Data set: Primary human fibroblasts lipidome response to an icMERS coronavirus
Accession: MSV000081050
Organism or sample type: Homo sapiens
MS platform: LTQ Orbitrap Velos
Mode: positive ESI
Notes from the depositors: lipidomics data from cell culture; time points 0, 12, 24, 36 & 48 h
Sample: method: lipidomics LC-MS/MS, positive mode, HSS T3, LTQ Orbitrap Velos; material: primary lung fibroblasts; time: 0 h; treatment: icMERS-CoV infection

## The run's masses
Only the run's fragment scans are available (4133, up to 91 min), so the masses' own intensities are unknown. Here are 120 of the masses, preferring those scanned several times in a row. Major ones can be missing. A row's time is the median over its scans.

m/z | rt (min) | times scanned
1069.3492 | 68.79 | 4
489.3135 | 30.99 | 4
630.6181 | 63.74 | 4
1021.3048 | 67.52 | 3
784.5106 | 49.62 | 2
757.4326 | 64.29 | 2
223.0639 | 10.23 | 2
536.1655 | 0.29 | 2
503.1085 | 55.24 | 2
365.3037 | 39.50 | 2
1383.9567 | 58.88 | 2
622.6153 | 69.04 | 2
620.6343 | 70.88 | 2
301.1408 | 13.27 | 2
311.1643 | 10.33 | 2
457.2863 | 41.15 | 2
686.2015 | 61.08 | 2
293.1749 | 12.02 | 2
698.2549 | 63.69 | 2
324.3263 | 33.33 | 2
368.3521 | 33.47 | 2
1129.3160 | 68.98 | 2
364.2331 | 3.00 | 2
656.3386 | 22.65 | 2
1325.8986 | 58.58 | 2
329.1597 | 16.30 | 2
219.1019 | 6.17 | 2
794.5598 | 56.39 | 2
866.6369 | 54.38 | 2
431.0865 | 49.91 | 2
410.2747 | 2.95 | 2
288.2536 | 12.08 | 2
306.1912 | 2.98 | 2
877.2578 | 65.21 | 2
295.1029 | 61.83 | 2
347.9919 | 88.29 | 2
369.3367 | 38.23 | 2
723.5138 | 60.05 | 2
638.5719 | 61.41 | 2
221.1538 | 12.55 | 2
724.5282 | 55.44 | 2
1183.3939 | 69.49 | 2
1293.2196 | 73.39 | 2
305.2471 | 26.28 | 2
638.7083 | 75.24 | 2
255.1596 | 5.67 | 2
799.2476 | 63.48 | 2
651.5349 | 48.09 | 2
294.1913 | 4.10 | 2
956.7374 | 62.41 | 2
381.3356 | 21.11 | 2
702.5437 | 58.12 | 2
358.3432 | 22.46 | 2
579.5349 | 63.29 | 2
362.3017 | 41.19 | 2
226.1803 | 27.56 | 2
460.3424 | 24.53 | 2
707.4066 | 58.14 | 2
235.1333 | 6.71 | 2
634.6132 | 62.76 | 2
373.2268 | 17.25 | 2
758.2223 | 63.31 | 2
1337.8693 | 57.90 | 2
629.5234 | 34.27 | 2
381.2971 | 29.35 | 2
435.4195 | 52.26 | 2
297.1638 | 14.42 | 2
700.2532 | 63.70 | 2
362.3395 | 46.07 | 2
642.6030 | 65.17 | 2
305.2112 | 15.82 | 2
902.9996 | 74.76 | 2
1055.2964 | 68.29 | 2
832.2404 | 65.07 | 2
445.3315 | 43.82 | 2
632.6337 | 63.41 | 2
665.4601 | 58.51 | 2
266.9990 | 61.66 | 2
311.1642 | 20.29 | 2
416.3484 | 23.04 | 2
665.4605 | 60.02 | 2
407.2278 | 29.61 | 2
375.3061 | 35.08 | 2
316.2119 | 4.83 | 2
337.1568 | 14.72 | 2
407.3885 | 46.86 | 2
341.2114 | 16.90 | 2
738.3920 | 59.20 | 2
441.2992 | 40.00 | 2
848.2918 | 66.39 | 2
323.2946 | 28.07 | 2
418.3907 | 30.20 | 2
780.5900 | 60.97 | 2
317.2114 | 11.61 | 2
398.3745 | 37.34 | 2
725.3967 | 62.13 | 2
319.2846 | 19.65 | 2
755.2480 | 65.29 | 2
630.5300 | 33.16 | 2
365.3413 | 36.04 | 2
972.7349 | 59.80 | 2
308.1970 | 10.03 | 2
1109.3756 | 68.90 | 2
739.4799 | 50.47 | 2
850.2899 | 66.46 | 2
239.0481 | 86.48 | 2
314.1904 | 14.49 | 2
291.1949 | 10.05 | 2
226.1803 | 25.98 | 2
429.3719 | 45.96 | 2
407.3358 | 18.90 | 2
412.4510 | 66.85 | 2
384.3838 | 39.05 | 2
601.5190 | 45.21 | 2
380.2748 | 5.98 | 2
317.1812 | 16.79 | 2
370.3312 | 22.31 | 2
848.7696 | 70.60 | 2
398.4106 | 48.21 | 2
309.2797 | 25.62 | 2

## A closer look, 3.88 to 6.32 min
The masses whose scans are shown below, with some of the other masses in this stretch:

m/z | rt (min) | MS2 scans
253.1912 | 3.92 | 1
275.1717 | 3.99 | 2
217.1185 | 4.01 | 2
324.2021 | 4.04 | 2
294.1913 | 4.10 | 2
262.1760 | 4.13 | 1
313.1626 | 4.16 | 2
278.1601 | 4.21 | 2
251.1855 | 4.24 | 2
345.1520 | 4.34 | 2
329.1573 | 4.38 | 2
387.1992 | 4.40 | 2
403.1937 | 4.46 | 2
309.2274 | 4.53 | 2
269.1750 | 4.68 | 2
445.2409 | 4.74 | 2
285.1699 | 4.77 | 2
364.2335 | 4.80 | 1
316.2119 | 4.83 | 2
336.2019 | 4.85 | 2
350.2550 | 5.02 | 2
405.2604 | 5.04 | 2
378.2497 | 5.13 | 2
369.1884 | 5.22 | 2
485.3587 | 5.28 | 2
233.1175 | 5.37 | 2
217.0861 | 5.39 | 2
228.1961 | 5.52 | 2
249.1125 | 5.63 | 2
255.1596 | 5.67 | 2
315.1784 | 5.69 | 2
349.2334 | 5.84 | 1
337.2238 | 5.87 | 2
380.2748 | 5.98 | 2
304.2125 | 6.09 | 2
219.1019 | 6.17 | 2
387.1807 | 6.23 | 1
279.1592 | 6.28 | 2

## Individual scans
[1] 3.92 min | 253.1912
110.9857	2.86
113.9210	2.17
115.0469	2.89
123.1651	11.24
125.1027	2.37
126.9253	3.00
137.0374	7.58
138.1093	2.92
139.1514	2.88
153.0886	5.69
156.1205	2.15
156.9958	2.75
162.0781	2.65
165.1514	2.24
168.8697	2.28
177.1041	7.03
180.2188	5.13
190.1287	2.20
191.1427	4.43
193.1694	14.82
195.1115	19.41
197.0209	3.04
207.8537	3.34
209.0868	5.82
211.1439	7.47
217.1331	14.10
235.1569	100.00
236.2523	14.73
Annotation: Best ion formula, uncertain: C14H25N2O2+. (p = 0.57)

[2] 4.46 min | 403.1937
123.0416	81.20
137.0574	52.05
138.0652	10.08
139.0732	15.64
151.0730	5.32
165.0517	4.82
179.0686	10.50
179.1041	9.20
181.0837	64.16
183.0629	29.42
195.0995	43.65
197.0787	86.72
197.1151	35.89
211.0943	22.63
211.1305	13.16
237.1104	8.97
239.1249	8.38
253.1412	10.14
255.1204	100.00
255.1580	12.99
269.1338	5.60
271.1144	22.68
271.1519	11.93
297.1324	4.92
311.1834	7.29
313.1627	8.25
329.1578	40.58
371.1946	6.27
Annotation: Likely formula C17H32O9 ([M+Na]+, ion C17H32NaO9+). (p = 0.77)

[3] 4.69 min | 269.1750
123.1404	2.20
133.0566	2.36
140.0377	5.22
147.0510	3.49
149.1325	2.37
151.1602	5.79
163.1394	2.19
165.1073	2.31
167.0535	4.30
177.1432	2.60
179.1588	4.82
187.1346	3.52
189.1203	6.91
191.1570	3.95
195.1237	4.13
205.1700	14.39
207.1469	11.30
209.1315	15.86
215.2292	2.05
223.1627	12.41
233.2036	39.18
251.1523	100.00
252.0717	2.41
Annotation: The ion is C15H25O4+. This scan alone may not settle the call. Much of the strong signal is not assigned to this ion.

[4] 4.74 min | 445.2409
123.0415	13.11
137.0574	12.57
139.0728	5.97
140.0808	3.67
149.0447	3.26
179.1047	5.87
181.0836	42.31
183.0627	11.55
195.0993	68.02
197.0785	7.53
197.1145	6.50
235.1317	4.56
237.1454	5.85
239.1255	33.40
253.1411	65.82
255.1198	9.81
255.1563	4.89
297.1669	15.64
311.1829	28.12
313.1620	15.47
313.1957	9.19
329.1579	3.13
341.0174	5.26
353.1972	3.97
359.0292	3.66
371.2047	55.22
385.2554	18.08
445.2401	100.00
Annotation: Best ion formula, uncertain: C20H38NaO9+. (p = 0.69)

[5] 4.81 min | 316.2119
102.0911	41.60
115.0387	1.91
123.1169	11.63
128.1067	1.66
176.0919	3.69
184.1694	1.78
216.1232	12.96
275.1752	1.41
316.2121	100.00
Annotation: Tentatively COC(=O)CCC(=O)OCCN1C(C)(C)CC(O)CC1(C)C (C16H29NO5, [M+H]+). (p = 0.61). Likely class: Fatty Acyls.
Chance of each structure for C16H29NO5 [M+H]+: COC(=O)CCC(=O)OCCN1C(C)(C)CC(O)CC1(C)C: 61%; C=C(CC(=O)OC)OOCCN1C(C)(C)CC(O)CC1(C)C: 7%; COC(=O)CCC(=O)OCCN1C(C)(C)CCC(O)C1(C)C: 5%; other: 27%

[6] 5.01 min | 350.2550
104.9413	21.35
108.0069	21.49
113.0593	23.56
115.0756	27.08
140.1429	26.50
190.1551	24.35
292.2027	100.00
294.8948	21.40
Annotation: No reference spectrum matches. Formula: undetermined. By mass alone: 140.1429 C9H18N+, 115.0756 C6H11O2+.

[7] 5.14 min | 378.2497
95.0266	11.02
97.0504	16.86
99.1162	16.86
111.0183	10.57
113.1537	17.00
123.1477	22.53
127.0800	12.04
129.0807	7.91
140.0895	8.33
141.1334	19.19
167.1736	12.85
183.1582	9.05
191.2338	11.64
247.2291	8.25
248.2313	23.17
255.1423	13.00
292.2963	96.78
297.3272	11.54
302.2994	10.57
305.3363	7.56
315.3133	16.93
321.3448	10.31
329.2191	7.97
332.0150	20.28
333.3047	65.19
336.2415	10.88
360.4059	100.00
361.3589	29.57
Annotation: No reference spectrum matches. Formula: undetermined. By mass alone: 111.0183 C4H3N2O2+, 99.1162 C7H15+, 97.0504 C3H5N4+.

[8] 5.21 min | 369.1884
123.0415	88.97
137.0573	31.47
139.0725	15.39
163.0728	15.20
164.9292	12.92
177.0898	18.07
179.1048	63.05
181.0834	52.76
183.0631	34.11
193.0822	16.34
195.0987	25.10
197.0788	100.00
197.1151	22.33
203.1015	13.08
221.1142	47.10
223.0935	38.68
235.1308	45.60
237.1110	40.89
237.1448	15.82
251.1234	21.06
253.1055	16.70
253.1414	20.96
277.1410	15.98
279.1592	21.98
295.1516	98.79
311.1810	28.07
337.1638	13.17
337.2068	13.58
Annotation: Likely formula C17H30O7 ([M+Na]+, ion C17H30NaO7+). (p = 0.84)

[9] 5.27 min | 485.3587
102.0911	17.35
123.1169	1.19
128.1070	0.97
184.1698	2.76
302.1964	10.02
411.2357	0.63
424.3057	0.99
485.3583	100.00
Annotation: Likely CC1(C)CC(OC(=O)CCC(=O)OC2CC(C)(C)N(CCO)C(C)(C)C2)CC(C)(C)N1CCO (C26H48N2O6, [M+H]+). (p = 0.71). Likely class: Piperidines.
Chance of each structure for C26H48N2O6 [M+H]+: CC1(C)CC(OC(=O)CCC(=O)OC2CC(C)(C)N(CCO)C(C)(C)C2)CC(C)(C)N1CCO: 71%; CCON1C(C)(C)CC(OC(=O)CCC(=O)OC2CC(C)(C)N(OCC)C(C)(C)C2)CC1(C)C: 4%; other: 25%

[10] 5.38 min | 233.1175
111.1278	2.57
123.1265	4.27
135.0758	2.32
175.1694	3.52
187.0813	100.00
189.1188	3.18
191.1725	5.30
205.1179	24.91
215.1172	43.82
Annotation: The ion is C14H17O3+. This scan alone may not settle the call. Much of the strong signal is not assigned to this ion.

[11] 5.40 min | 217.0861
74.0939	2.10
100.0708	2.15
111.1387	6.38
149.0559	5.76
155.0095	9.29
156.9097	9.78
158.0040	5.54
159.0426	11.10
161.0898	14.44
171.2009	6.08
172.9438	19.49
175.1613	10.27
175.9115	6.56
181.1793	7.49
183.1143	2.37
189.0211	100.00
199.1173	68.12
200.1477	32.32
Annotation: The ion is C13H13O3+. This scan alone may not settle the call. Much of the strong signal is not assigned to this ion.

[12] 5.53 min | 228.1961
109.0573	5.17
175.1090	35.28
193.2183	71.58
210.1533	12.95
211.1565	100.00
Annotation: The ion is C13H26NO2+. This scan alone may not settle the call. Much of the strong signal is not assigned to this ion.

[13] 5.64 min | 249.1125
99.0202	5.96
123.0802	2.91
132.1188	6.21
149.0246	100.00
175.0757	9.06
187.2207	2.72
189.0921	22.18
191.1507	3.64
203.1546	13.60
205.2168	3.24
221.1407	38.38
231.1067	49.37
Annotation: Best ion formula, uncertain: C14H17O4+.

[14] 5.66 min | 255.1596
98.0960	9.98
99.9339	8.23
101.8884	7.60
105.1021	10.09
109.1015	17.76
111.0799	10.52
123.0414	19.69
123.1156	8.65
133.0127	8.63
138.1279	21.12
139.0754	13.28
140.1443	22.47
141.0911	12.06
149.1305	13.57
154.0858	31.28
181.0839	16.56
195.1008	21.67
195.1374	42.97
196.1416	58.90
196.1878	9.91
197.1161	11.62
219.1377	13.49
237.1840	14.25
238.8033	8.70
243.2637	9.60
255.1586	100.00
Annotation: Best ion formula, uncertain: C14H23O4+. This scan alone may not settle the call.

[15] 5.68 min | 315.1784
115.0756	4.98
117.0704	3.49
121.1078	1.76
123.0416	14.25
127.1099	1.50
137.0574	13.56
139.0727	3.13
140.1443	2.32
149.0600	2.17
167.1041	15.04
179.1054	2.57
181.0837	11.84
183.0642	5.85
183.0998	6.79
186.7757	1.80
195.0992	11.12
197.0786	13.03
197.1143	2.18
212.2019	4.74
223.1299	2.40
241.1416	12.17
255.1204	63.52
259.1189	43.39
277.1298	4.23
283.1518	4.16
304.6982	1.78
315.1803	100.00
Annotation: Best ion formula, uncertain: C14H28NaO6+. (p = 0.63)

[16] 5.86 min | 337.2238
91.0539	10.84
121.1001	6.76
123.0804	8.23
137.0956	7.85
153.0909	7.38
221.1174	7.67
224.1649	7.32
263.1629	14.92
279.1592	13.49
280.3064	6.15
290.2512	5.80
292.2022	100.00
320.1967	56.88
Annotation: Best ion formula, uncertain: C17H29N4O3+. This scan alone may not settle the call. (p = 0.71)

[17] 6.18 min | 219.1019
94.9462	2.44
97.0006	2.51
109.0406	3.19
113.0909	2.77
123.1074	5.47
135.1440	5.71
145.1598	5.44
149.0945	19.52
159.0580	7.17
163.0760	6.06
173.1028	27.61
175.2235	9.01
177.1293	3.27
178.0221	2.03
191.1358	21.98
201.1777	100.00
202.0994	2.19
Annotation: The ion is C13H15O3+. This scan alone may not settle the call. Much of the strong signal is not assigned to this ion.

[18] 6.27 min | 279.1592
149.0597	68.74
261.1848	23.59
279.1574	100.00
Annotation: The ion is C16H23O4+. This scan alone may not settle the call. (p = 0.98)

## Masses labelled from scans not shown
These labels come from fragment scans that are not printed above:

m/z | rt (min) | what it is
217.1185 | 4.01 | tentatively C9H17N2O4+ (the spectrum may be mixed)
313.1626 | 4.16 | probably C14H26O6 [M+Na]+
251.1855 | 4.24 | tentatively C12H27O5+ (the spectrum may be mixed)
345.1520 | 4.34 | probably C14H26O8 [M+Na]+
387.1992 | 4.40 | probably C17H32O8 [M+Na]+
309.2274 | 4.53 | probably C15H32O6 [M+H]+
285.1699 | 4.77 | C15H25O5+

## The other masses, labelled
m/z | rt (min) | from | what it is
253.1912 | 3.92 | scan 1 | tentatively C14H25N2O2+
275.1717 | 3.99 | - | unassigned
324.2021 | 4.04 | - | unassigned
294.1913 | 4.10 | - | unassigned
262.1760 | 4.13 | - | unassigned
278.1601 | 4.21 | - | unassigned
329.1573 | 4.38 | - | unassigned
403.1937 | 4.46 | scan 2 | probably C17H32O9 [M+Na]+
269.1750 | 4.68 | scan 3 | probably C15H25O4+ (the spectrum may be mixed)
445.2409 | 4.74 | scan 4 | tentatively C20H38NaO9+
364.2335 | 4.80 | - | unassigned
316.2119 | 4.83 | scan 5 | tentatively COC(=O)CCC(=O)OCCN1C(C)(C)CC(O)CC1(C)C, C16H29NO5 [M+H]+, usually a lab contaminant
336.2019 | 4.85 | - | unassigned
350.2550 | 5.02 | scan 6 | unassigned
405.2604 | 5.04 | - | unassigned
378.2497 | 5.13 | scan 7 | unassigned
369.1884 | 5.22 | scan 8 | probably C17H30O7 [M+Na]+
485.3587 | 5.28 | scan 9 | likely CC1(C)CC(OC(=O)CCC(=O)OC2CC(C)(C)N(CCO)C(C)(C)C2)CC(C)(C)N1CCO, C26H48N2O6 [M+H]+, usually a lab contaminant
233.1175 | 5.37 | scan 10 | probably C14H17O3+ (the spectrum may be mixed)
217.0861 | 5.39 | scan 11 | probably C13H13O3+ (the spectrum may be mixed)
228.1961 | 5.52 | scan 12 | probably C13H26NO2+ (the spectrum may be mixed)
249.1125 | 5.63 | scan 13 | tentatively C14H17O4+
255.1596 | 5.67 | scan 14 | tentatively C14H23O4+
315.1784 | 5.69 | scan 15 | tentatively C14H28NaO6+
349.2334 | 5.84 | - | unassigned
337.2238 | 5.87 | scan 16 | tentatively C17H29N4O3+
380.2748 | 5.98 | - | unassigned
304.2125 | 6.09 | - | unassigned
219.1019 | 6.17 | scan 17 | probably C13H15O3+ (the spectrum may be mixed)
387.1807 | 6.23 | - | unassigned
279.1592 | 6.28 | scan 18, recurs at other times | probably C16H23O4+ (perhaps background, or a peak's tail)